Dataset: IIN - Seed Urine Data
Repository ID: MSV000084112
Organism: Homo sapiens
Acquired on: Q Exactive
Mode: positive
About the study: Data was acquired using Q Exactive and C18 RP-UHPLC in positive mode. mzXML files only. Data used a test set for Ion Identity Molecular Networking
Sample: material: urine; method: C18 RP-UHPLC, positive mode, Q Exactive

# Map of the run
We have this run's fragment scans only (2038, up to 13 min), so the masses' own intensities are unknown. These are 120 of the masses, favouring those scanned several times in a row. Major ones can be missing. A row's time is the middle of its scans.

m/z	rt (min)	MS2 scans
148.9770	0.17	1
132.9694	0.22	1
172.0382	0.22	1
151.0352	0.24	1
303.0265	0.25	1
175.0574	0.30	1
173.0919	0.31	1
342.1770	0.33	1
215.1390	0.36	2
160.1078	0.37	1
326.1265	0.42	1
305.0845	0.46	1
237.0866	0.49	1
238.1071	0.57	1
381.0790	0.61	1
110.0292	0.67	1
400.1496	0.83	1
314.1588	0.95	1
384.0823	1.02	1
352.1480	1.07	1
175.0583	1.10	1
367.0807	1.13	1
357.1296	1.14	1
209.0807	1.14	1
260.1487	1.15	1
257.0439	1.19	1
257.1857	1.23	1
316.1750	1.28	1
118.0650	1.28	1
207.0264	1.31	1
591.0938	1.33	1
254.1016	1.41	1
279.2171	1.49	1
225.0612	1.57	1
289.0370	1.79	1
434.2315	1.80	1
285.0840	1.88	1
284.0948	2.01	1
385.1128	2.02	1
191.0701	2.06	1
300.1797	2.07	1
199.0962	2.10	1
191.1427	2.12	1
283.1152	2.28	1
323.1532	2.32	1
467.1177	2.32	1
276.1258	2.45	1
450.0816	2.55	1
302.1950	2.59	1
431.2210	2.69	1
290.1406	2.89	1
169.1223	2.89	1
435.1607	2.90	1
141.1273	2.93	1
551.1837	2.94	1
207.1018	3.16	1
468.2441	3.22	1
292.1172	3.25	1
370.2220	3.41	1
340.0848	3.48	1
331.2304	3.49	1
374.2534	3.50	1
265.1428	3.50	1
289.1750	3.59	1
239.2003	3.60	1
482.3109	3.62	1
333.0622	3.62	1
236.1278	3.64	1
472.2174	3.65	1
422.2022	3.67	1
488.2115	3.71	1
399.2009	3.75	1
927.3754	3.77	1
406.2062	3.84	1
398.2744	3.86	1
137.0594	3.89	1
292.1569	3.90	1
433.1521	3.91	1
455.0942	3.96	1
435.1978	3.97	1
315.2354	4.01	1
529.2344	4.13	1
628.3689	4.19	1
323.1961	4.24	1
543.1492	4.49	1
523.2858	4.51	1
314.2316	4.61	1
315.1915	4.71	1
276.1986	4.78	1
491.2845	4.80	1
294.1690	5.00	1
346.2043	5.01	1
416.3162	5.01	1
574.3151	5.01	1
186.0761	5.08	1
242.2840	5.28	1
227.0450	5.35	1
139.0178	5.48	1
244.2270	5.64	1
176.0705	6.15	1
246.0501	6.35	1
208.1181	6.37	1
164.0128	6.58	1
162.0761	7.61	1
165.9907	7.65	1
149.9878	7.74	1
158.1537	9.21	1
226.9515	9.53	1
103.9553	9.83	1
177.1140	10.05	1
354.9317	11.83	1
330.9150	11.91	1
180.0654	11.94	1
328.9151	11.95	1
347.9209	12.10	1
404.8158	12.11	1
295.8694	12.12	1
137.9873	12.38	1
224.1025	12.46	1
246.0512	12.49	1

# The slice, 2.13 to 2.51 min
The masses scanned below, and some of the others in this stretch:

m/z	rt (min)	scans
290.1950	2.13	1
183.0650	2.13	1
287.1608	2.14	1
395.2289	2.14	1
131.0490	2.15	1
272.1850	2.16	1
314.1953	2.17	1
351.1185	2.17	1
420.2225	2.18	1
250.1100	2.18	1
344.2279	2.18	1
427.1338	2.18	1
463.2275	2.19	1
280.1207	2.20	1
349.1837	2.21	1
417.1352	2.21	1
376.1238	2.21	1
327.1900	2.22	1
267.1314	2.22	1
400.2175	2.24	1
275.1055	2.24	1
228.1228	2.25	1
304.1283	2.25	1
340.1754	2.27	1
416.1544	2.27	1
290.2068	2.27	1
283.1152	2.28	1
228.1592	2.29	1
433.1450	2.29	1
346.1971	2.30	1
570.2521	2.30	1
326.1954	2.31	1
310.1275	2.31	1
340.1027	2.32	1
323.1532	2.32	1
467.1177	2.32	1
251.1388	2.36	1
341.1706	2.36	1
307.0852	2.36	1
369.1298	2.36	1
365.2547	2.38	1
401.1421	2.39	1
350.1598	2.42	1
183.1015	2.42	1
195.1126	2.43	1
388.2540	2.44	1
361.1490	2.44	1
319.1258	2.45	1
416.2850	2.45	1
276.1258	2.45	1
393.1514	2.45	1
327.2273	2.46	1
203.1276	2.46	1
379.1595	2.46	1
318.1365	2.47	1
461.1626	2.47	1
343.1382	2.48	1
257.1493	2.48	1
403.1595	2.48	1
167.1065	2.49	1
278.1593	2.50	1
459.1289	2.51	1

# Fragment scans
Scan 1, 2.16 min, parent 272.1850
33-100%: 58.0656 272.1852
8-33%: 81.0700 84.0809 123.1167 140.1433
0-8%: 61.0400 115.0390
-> Ion C14H26NO4+, likely [M+H]+ of C14H25NO4; structure open. Likely class: Fatty Acyls.
Possible structures for C14H25NO4 [M+H]+ (probability): COC(=O)CCC(=O)OC1CC(C)(C)NC(C)(C)C1 (25%); CC1(C)CC(OC(=O)CCCC(=O)O)CC(C)(C)N1 (23%); CC(CC(=O)OC1CC(C)(C)NC(C)(C)C1)C(=O)O (4%); none of these (48%)
Peak assignments: 272.1852 precursor; 140.1433 C9H18N+ (loss of C5H8O4); 123.1167 C9H15+ (loss of C5H11NO4); 115.0390 C5H7O3+ (loss of C9H19NO); 84.0809 C5H10N+ (loss of C9H16O4); 81.0700 C6H9+ (loss of C8H17NO4); 58.0656 C3H8N+

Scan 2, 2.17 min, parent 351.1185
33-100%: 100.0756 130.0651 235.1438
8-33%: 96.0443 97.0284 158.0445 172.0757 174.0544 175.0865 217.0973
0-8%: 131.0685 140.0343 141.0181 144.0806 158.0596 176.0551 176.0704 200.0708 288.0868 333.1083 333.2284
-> Ion C16H19N2O7+, likely [M+H]+ of C16H18N2O7; structure open.
Peak assignments: 333.1083 C16H17N2O6+ (loss of H2O); 288.0868 C15H14NO5+ (loss of CH5NO2); 235.1438 C13H19N2O2+ (loss of C3O5); 217.0973 C12H13N2O2+ (loss of C4H6O5); 200.0708 C12H10NO2+ (loss of C4H9NO5); 176.0704 C10H10NO2+ (loss of C6H9NO5); 176.0551 C6H10NO5+ (loss of C10H9NO2); 175.0865 C10H11N2O+ (loss of C6H8O6); 174.0544 C10H8NO2+ (loss of C6H11NO5); 172.0757 C11H10NO+ (loss of C5H9NO6); 158.0596 C10H8NO+ (loss of C6H11NO6); 158.0445 C6H8NO4+ (loss of C10H11NO3); 144.0806 C10H10N+; 141.0181 C6H5O4+; 140.0343 C6H6NO3+; 130.0651 C9H8N+; 100.0756 C5H10NO+; 97.0284 C5H5O2+; 96.0443 C5H6NO+

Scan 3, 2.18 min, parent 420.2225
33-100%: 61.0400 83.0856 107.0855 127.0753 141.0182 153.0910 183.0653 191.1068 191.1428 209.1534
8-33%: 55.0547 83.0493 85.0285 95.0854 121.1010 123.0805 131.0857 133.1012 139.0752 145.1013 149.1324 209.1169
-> Ion C19H34NO9+, likely [M+NH4]+ of C19H30O9; structure open.
Peak assignments: 209.1534 C13H21O2+; 209.1169 C12H17O3+; 191.1428 C13H19O+; 191.1068 C12H15O2+; 183.0653 C9H11O4+; 153.0910 C9H13O2+; 149.1324 C11H17+; 145.1013 C11H13+; 141.0182 C6H5O4+; 139.0752 C8H11O2+; 133.1012 C10H13+; 131.0857 C10H11+; 127.0753 C7H11O2+; 123.0805 C8H11O+; 121.1010 C9H13+; 107.0855 C8H11+; 95.0854 C7H11+; 85.0285 C4H5O2+; 83.0856 C6H11+; 83.0493 C5H7O+; 55.0547 C4H7+

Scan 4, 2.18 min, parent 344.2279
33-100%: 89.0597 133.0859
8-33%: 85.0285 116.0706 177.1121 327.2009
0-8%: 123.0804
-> C14H30O8, seen as [M+NH4]+; assigned to heptaethylene glycol, OCCOCCOCCOCCOCCOCCOCCO. Likely class: Organooxygen compounds.
Possible structures for C14H30O8 [M+NH4]+ (probability): heptaethylene glycol, OCCOCCOCCOCCOCCOCCOCCO (94%); none of these (6%)
Peak assignments: 327.2009 C14H31O8+ (loss of NH3); 177.1121 C8H17O4+; 133.0859 C6H13O3+; 123.0804 C8H11O+; 89.0597 C4H9O2+; 85.0285 C4H5O2+

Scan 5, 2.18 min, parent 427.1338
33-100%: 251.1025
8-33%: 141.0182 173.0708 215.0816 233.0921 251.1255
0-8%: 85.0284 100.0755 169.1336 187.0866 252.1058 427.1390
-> Ion C18H23N2O10+, likely [M+H]+ of C18H22N2O10; structure open.
Peak assignments: 427.1390 precursor; 251.1025 C12H15N2O4+ (loss of C6H8O6); 233.0921 C12H13N2O3+ (loss of C6H10O7); 215.0816 C12H11N2O2+; 187.0866 C11H11N2O+; 173.0708 C10H9N2O+; 169.1336 C9H17N2O+; 141.0182 C6H5O4+; 100.0755 C5H10NO+; 85.0284 C4H5O2+

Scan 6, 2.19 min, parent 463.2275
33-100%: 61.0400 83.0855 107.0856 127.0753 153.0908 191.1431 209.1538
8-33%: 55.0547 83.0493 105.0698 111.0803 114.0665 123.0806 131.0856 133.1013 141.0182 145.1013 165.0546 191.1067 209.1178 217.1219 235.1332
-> Formula candidates: C20H35N2O10+, score 0.67. If C20H35N2O10+: peaks explained: 235.1332 C14H19O3+, 217.1219 C14H17O2+, 209.1538 C13H21O2+, 209.1178 C12H17O3+, 191.1431 C13H19O+, 191.1067 C12H15O2+, 165.0546 C9H9O3+, 153.0908 C9H13O2+, 145.1013 C11H13+, 141.0182 C6H5O4+, 133.1013 C10H13+, 131.0856 C10H11+, 127.0753 C7H11O2+, 123.0806 C8H11O+, 111.0803 C7H11O+, 107.0856 C8H11+, 105.0698 C8H9+, 83.0855 C6H11+, 83.0493 C5H7O+, 55.0547 C4H7+.

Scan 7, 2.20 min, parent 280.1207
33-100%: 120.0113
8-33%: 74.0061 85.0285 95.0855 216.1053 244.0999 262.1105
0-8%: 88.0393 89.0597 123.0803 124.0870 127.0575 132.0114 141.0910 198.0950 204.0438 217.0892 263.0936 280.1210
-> Ion C11H22NO5S+, likely [M+H]+ of C11H21NO5S; structure open. Likely class: Carboxylic acids and derivatives.
Possible structures for C11H21NO5S [M+H]+ (probability): CCCCCC(O)C(SCC(N)C(=O)O)C(=O)O (in silico) (15%); none of these (85%)
Peak assignments: 280.1210 precursor; 263.0936 C11H19O5S+ (loss of NH3); 262.1105 C11H20NO4S+ (loss of H2O); 244.0999 C11H18NO3S+ (loss of 2 H2O); 217.0892 C10H17O3S+ (loss of CH5NO2); 216.1053 C10H18NO2S+ (loss of CH2O2 + H2O); 198.0950 C10H16NOS+; 141.0910 C8H13O2+ (loss of C3H9NO3S); 132.0114 C4H6NO2S+ (loss of C7H16O3); 127.0575 C7H11S+ (loss of C4H11NO5); 123.0803 C8H11O+; 120.0113 C3H6NO2S+ (loss of C8H16O3); 95.0855 C7H11+ (loss of C4H11NO5S); 89.0597 C4H9O2+ (loss of C7H13NO3S); 88.0393 C3H6NO2+ (loss of C8H16O3S); 85.0285 C4H5O2+ (loss of C7H17NO3S); 74.0061 C2H4NS+

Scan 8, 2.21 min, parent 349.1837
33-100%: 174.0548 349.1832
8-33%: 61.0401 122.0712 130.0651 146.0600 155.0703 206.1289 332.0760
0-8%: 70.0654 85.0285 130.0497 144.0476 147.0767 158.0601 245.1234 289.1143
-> Elutes with scan 4, and together they fit one molecule, C14H30O8, as [M+NH4]+ there and [M+Na]+ here. That would make the ion C14H30NaO8+.

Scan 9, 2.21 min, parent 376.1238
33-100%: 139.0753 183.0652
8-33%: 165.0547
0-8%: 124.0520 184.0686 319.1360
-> Ion C15H22NO10+, likely [M+NH4]+ of C15H18O10; structure open.
Peak assignments: 183.0652 C9H11O4+ (loss of C6H11NO6); 165.0547 C9H9O3+; 139.0753 C8H11O2+

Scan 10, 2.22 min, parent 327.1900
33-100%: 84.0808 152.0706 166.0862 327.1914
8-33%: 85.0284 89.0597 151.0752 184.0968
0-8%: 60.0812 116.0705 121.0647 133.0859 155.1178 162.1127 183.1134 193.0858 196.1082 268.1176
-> Formula candidates: C16H27N2O5+, score 0.17. Low-mass fragments fit 162.1127 C7H16NO3+, 155.1178 C8H15N2O+, 152.0706 C8H10NO2+, 121.0647 C8H9O+, 116.0705 C5H10NO2+, 89.0597 C4H9O2+, 85.0284 C4H5O2+, 84.0808 C5H10N+, 60.0812 C3H10N+. Possible markers: 85.0284 (the acylcarnitine marker), 84.0808 (lysine or pipecolate immonium).

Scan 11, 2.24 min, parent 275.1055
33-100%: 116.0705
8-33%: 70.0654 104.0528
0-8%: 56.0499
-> Ion C11H19N2O4S+, likely [M+H]+ of C11H18N2O4S; structure open. Likely class: Carboxylic acids and derivatives.
Possible structures for C11H18N2O4S [M+H]+ (probability): CSCCC(NC=O)C(=O)N1CCCC1C(=O)O (in silico) (23%); none of these (77%)
Peak assignments: 116.0705 C5H10NO2+ (loss of C6H9NO2S); 104.0528 C4H10NS+ (loss of C7H9NO4); 70.0654 C4H8N+; 56.0499 C3H6N+

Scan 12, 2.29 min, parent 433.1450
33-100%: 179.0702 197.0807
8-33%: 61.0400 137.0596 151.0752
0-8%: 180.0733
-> Formula candidates: C17H25N2O11+, score 0.80. If right, neutral C17H24N2O11, [M+H]+. If C17H25N2O11+: fragments: 197.0807 C10H13O4+, 179.0702 C10H11O3+, 151.0752 C9H11O2+, 137.0596 C8H9O2+.

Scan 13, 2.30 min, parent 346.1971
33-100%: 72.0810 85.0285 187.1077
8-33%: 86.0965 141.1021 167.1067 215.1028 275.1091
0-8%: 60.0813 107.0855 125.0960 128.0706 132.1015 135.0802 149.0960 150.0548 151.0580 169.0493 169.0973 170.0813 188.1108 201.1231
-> Tentatively Asp-Val-Leu, CC(C)CC(NC(=O)C(NC(=O)C(N)CC(=O)O)C(C)C)C(=O)O or a related isomer (C15H27N3O6, [M+H]+).
Peak assignments: 215.1028 C9H15N2O4+ (loss of C6H13NO2); 201.1231 C9H17N2O3+ (loss of C6H11NO3); 187.1077 C8H15N2O3+ (loss of C7H13NO3); 170.0813 C8H12NO3+ (loss of C7H16N2O3); 169.0973 C8H13N2O2+ (loss of C7H15NO4); 169.0493 C8H9O4+ (loss of C7H19N3O2); 167.1067 C10H15O2+ (loss of C5H13N3O4); 150.0548 C8H8NO2+; 149.0960 C10H13O+ (loss of C5H15N3O5); 141.1021 C7H13N2O+; 135.0802 C9H11O+; 132.1015 C6H14NO2+; 128.0706 C6H10NO2+; 125.0960 C8H13O+; 107.0855 C8H11+; 86.0965 C5H12N+; 85.0285 C4H5O2+; 72.0810 C4H10N+; 60.0813 C3H10N+

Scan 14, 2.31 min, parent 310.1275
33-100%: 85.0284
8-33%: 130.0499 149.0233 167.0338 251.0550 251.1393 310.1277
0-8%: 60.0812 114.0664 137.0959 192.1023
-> Ion C15H20NO6+, likely [M+H]+ of C15H19NO6; structure open. A better scan would help confirm this.
Possible structures for C15H19NO6 [M+H]+ (probability): C[N+](C)(C)CC(CC(=O)[O-])OC(=O)c1ccc2c(c1)OCO2 (in silico) (14%); none of these (86%)
Peak assignments: 310.1277 precursor; 251.0550 C12H11O6+ (loss of C3H9N); 192.1023 C11H14NO2+ (loss of C4H6O4); 167.0338 C8H7O4+ (loss of C7H13NO2); 149.0233 C8H5O3+ (loss of C7H15NO3); 137.0959 C9H13O+ (loss of C6H7NO5); 130.0499 C5H8NO3+ (loss of C10H12O3); 85.0284 C4H5O2+; 60.0812 C3H10N+

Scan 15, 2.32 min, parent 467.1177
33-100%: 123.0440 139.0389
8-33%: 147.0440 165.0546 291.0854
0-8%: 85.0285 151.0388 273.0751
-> Tentatively Epicatechin-7-glucuronide, O=C(O)C1OC(Oc2cc(O)c3c(c2)OC(c2ccc(O)c(O)c2)C(O)C3)C(O)C(O)C1O or a related isomer (C21H22O12, [M+H]+). Likely class: Flavonoids.
Possible structures for C21H22O12 [M+H]+ (probability): Epicatechin-7-glucuronide, O=C(O)C1OC(Oc2cc(O)c3c(c2)OC(c2ccc(O)c(O)c2)C(O)C3)C(O)C(O)C1O (10%); none of these (90%)
Peak assignments: 291.0854 C15H15O6+ (loss of C6H8O6); 273.0751 C15H13O5+ (loss of C6H10O7); 165.0546 C9H9O3+; 151.0388 C8H7O3+; 147.0440 C9H7O2+; 139.0389 C7H7O3+; 123.0440 C7H7O2+; 85.0285 C4H5O2+

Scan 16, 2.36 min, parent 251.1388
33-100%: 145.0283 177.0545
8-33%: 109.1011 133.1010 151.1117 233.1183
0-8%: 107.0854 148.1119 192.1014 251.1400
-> Ion formula probably C13H19N2O3+.
Possible structures for C13H18N2O3 [M+H]+ (probability): COc1cc(C=CC(=O)NCCCN)ccc1O (33%); none of these (67%)
Peak assignments: 251.1400 precursor; 192.1014 C11H14NO2+ (loss of C2H5NO); 177.0545 C10H9O3+ (loss of C3H10N2); 151.1117 C10H15O+ (loss of C3H4N2O2); 148.1119 C10H14N+ (loss of C3H5NO3); 133.1010 C10H13+ (loss of C3H6N2O3); 109.1011 C8H13+ (loss of C5H6N2O3); 107.0854 C8H11+ (loss of C5H8N2O3)

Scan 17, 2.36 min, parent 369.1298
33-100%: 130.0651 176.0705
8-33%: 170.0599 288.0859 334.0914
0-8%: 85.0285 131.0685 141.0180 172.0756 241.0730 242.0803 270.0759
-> Ion C16H21N2O8+, likely [M+NH4]+ of C16H17NO8; structure open.
Possible structures for C16H17NO8 [M+NH4]+ (probability): O=C(O)Cc1cn(C2OC(C(=O)O)C(O)C(O)C2O)c2ccccc12 (in silico) (11%); none of these (89%)
Peak assignments: 334.0914 C16H16NO7+ (loss of H2O + NH3); 288.0859 C15H14NO5+; 270.0759 C15H12NO4+; 242.0803 C14H12NO3+; 176.0705 C10H10NO2+ (loss of C6H11NO6); 172.0756 C11H10NO+ (loss of C5H11NO7); 170.0599 C11H8NO+ (loss of C5H13NO7); 141.0180 C6H5O4+; 130.0651 C9H8N+; 85.0285 C4H5O2+

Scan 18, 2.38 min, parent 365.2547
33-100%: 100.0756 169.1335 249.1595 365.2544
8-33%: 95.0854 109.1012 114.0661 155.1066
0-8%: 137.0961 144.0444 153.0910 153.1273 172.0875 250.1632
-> Formula candidates: C19H33N4O3+, score 0.68. If right, neutral C19H32N4O3, [M+H]+. If C19H33N4O3+: fragments: 249.1595 C14H21N2O2+, 172.0875 C10H10N3+, 169.1335 C9H17N2O+, 155.1066 C9H15O2+, 153.1273 C10H17O+, 153.0910 C9H13O2+, 144.0444 C9H6NO+, 137.0961 C9H13O+, 114.0661 C4H8N3O+, 109.1012 C8H13+, 100.0756 C5H10NO+, 95.0854 C7H11+.

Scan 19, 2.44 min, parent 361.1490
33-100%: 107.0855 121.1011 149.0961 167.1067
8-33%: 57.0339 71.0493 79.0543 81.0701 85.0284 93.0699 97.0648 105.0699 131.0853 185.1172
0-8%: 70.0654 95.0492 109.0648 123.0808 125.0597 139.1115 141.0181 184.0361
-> Ion formula probably C16H25O9+.
Peak assignments: 185.1172 C10H17O3+ (loss of C6H8O6); 167.1067 C10H15O2+ (loss of C6H10O7); 149.0961 C10H13O+; 141.0181 C6H5O4+; 139.1115 C9H15O+; 131.0853 C10H11+; 125.0597 C7H9O2+; 123.0808 C8H11O+; 121.1011 C9H13+; 109.0648 C7H9O+; 107.0855 C8H11+; 105.0699 C8H9+; 97.0648 C6H9O+; 95.0492 C6H7O+; 93.0699 C7H9+; 85.0284 C4H5O2+; 81.0701 C6H9+; 79.0543 C6H7+; 71.0493 C4H7O+; 57.0339 C3H5O+

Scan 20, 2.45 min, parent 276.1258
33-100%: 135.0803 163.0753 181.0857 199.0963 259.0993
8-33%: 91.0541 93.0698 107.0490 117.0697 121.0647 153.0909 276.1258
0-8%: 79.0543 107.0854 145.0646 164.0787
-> Ion C12H22NO4S+, likely [M+NH4]+ of C12H18O4S; structure open.
Peak assignments: 276.1258 precursor; 259.0993 C12H19O4S+ (loss of NH3); 199.0963 C10H15O4+ (loss of C2H7NS); 181.0857 C10H13O3+; 163.0753 C10H11O2+; 153.0909 C9H13O2+ (loss of C3H9NO2S); 145.0646 C10H9O+; 135.0803 C9H11O+; 121.0647 C8H9O+; 117.0697 C9H9+; 107.0854 C8H11+ (loss of C4H11NO4S); 107.0490 C7H7O+; 93.0698 C7H9+ (loss of C5H13NO4S); 91.0541 C7H7+; 79.0543 C6H7+ (loss of C6H15NO4S)

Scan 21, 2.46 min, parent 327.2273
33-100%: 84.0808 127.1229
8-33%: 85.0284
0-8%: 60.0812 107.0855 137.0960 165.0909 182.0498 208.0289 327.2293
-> Formula only (level 4): ion C17H31N2O4+; adduct uncertain.
Peak assignments: 327.2293 precursor; 165.0909 C10H13O2+ (loss of C7H18N2O2); 137.0960 C9H13O+ (loss of C8H18N2O3); 127.1229 C7H15N2+; 107.0855 C8H11+; 85.0284 C4H5O2+; 84.0808 C5H10N+; 60.0812 C3H10N+

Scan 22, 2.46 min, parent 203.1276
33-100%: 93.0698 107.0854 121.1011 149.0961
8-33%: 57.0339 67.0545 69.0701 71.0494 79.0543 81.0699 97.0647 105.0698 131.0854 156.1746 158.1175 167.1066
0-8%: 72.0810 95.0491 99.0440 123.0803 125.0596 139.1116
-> Ion C10H19O4+, likely [M+H]+ of C10H18O4; structure open.
Peak assignments: 167.1066 C10H15O2+ (loss of 2 H2O); 149.0961 C10H13O+ (loss of 3 H2O); 139.1116 C9H15O+ (loss of CH2O2 + H2O); 131.0854 C10H11+; 125.0596 C7H9O2+; 123.0803 C8H11O+; 121.1011 C9H13+; 107.0854 C8H11+; 105.0698 C8H9+; 99.0440 C5H7O2+ (loss of C5H12O2); 97.0647 C6H9O+ (loss of C4H10O3); 95.0491 C6H7O+; 93.0698 C7H9+; 81.0699 C6H9+ (loss of C4H10O4); 79.0543 C6H7+; 71.0494 C4H7O+ (loss of C6H12O3); 69.0701 C5H9+ (loss of C5H10O4); 67.0545 C5H7+ (loss of C5H12O4); 57.0339 C3H5O+ (loss of C7H14O3)

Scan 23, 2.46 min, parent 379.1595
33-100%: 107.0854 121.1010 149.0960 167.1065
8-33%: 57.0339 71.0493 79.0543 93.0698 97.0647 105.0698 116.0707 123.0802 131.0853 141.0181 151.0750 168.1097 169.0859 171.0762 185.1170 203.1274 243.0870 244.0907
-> Ion C16H27O10+, likely [M+H]+ of C16H26O10; structure open.
Peak assignments: 243.0870 C11H15O6+ (loss of C5H12O4); 203.1274 C10H19O4+ (loss of C6H8O6); 185.1170 C10H17O3+ (loss of C6H10O7); 169.0859 C9H13O3+; 167.1065 C10H15O2+; 151.0750 C9H11O2+; 149.0960 C10H13O+; 141.0181 C6H5O4+; 131.0853 C10H11+; 123.0802 C8H11O+; 121.1010 C9H13+; 107.0854 C8H11+; 105.0698 C8H9+; 97.0647 C6H9O+; 93.0698 C7H9+; 79.0543 C6H7+; 71.0493 C4H7O+; 57.0339 C3H5O+

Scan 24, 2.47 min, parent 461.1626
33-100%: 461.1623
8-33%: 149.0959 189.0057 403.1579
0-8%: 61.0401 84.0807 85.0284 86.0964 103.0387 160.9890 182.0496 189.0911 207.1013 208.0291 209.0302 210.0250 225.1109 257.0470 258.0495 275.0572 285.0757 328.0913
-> Low-mass fragments fit 149.0959 C10H13O+, 103.0387 C4H7O3+, 86.0964 C5H12N+, 85.0284 C4H5O2+, 84.0807 C5H10N+. Possible markers: 86.0964 (leucine or isoleucine immonium).

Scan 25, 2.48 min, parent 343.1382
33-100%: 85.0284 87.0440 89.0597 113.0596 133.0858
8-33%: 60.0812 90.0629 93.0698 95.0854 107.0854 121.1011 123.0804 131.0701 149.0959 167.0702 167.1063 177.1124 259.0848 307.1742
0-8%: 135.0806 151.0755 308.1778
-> Composition C16H23O8+; not identified further.
Peak assignments: 177.1124 C8H17O4+ (loss of C8H6O4); 167.1063 C10H15O2+ (loss of C6H8O6); 167.0702 C9H11O3+ (loss of C7H12O5); 151.0755 C9H11O2+ (loss of C7H12O6); 149.0959 C10H13O+ (loss of C6H10O7); 135.0806 C9H11O+; 133.0858 C6H13O3+; 131.0701 C6H11O3+; 123.0804 C8H11O+; 121.1011 C9H13+; 113.0596 C6H9O2+; 107.0854 C8H11+; 95.0854 C7H11+; 93.0698 C7H9+; 89.0597 C4H9O2+; 87.0440 C4H7O2+; 85.0284 C4H5O2+

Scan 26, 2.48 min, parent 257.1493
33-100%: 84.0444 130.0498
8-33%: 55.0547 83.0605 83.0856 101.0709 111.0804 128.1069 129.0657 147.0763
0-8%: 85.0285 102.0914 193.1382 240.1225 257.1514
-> Ion C12H21N2O4+, likely [M+H]+ of C12H20N2O4; structure open. Likely class: Carboxylic acids and derivatives.
Possible structures for C12H20N2O4 [M+H]+ (probability): N(2)-[(2E)-3-methylhex-2-enoyl]-glutamine, CCCC(C)=CC(=O)NC(CCC(N)=O)C(=O)O (17%); 5-amino-2-(hept-2-enoylamino)-5-oxopentanoic acid, CCCCC=CC(=O)NC(CCC(N)=O)C(=O)O (in silico) (6%); none of these (77%)
Peak assignments: 257.1514 precursor; 240.1225 C12H18NO4+ (loss of NH3); 147.0763 C5H11N2O3+ (loss of C7H10O); 130.0498 C5H8NO3+ (loss of C7H13NO); 129.0657 C5H9N2O2+ (loss of C7H12O2); 128.1069 C7H14NO+ (loss of C5H7NO3); 111.0804 C7H11O+ (loss of C5H10N2O3); 102.0914 C5H12NO+ (loss of C7H9NO3); 101.0709 C4H9N2O+ (loss of C8H12O3); 85.0285 C4H5O2+ (loss of C8H16N2O2); 84.0444 C4H6NO+ (loss of C8H15NO3); 83.0856 C6H11+ (loss of C6H10N2O4); 83.0605 C4H7N2+ (loss of C8H14O4); 55.0547 C4H7+

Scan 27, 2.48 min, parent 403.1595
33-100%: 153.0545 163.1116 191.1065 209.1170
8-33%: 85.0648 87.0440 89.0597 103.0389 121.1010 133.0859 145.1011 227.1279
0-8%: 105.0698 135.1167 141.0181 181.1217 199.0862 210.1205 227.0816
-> Composition C18H27O10+; not identified further.
Peak assignments: 227.1279 C12H19O4+ (loss of C6H8O6); 209.1170 C12H17O3+ (loss of C6H10O7); 191.1065 C12H15O2+; 181.1217 C11H17O2+; 163.1116 C11H15O+; 153.0545 C8H9O3+; 145.1011 C11H13+; 141.0181 C6H5O4+; 135.1167 C10H15+; 133.0859 C6H13O3+; 121.1010 C9H13+; 105.0698 C8H9+; 103.0389 C4H7O3+; 89.0597 C4H9O2+; 87.0440 C4H7O2+; 85.0648 C5H9O+

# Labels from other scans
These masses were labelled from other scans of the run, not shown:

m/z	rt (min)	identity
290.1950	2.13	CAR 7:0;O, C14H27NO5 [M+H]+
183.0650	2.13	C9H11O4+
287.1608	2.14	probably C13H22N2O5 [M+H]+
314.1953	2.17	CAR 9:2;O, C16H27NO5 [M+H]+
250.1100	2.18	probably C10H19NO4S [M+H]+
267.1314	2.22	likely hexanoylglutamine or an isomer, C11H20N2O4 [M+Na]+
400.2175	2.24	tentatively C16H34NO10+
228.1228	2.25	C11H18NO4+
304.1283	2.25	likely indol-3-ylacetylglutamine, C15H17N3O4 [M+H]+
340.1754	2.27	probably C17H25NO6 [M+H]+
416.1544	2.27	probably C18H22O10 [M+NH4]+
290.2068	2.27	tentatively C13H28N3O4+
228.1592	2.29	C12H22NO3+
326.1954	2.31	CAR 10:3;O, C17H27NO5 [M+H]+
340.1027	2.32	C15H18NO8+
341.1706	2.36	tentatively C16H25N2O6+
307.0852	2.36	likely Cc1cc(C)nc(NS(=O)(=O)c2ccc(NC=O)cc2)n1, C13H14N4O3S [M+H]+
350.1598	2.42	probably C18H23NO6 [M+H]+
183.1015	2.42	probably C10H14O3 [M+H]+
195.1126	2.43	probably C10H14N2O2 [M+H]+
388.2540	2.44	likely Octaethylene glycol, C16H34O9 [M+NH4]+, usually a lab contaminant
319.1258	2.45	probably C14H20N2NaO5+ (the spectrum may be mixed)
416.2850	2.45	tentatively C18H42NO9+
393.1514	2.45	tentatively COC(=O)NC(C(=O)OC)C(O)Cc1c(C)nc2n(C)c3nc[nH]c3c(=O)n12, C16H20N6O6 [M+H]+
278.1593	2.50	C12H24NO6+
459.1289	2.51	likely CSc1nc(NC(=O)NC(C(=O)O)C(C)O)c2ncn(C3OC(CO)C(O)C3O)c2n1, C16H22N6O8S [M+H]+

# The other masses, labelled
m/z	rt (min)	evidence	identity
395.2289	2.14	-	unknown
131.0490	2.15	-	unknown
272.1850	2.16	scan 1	probably C14H25NO4 [M+H]+
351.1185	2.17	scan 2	probably C16H18N2O7 [M+H]+
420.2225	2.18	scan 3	probably C19H30O9 [M+NH4]+
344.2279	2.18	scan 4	heptaethylene glycol, C14H30O8 [M+NH4]+, usually a lab contaminant
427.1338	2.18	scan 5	probably C18H22N2O10 [M+H]+
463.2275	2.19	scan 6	unknown
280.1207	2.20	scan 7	probably C11H21NO5S [M+H]+
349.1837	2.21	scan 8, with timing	probably [M+Na]+ of the molecule that gives 344.2279 (heptaethylene glycol), usually a lab contaminant
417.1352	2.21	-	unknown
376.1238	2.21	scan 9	probably C15H18O10 [M+NH4]+
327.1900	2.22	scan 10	unknown
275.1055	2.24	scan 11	probably C11H18N2O4S [M+H]+
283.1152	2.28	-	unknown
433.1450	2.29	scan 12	unknown
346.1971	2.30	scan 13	tentatively Asp-Val-Leu or an isomer, C15H27N3O6 [M+H]+
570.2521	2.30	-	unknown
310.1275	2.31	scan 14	probably C15H19NO6 [M+H]+
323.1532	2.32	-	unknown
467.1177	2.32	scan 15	tentatively Epicatechin-7-glucuronide or an isomer, C21H22O12 [M+H]+
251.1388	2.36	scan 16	tentatively C13H19N2O3+
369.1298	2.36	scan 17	probably C16H17NO8 [M+NH4]+
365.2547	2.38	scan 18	unknown
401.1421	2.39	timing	probably [M+Na]+ of the molecule that gives 379.1595 (C16H26O10)
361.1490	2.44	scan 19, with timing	probably [M+H-H2O]+ of the molecule that gives 379.1595 (C16H26O10)
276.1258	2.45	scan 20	probably C12H18O4S [M+NH4]+
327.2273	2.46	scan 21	C17H31N2O4+
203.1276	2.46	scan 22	probably C10H18O4 [M+H]+
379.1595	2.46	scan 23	probably C16H26O10 [M+H]+
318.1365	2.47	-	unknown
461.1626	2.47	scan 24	unknown
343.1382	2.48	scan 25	C16H23O8+
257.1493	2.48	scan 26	probably C12H20N2O4 [M+H]+
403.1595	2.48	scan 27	C18H27O10+
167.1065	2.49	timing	probably [M+H-2H2O]+ of the molecule that gives 203.1276 (C10H18O4)

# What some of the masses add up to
- At 2.18 min, 2 masses probably come from one molecule, heptaethylene glycol (C14H30O8), usually a lab contaminant: 344.2279 [M+NH4]+ and 349.1837 [M+Na]+.
- At 2.46 min, 2 masses probably come from one molecule, C10H18O4: 203.1276 [M+H]+ and 167.1065 [M+H-2H2O]+.
- At 2.46 min, 3 masses probably come from one molecule, C16H26O10: 379.1595 [M+H]+, 401.1421 [M+Na]+ and 361.1490 [M+H-H2O]+.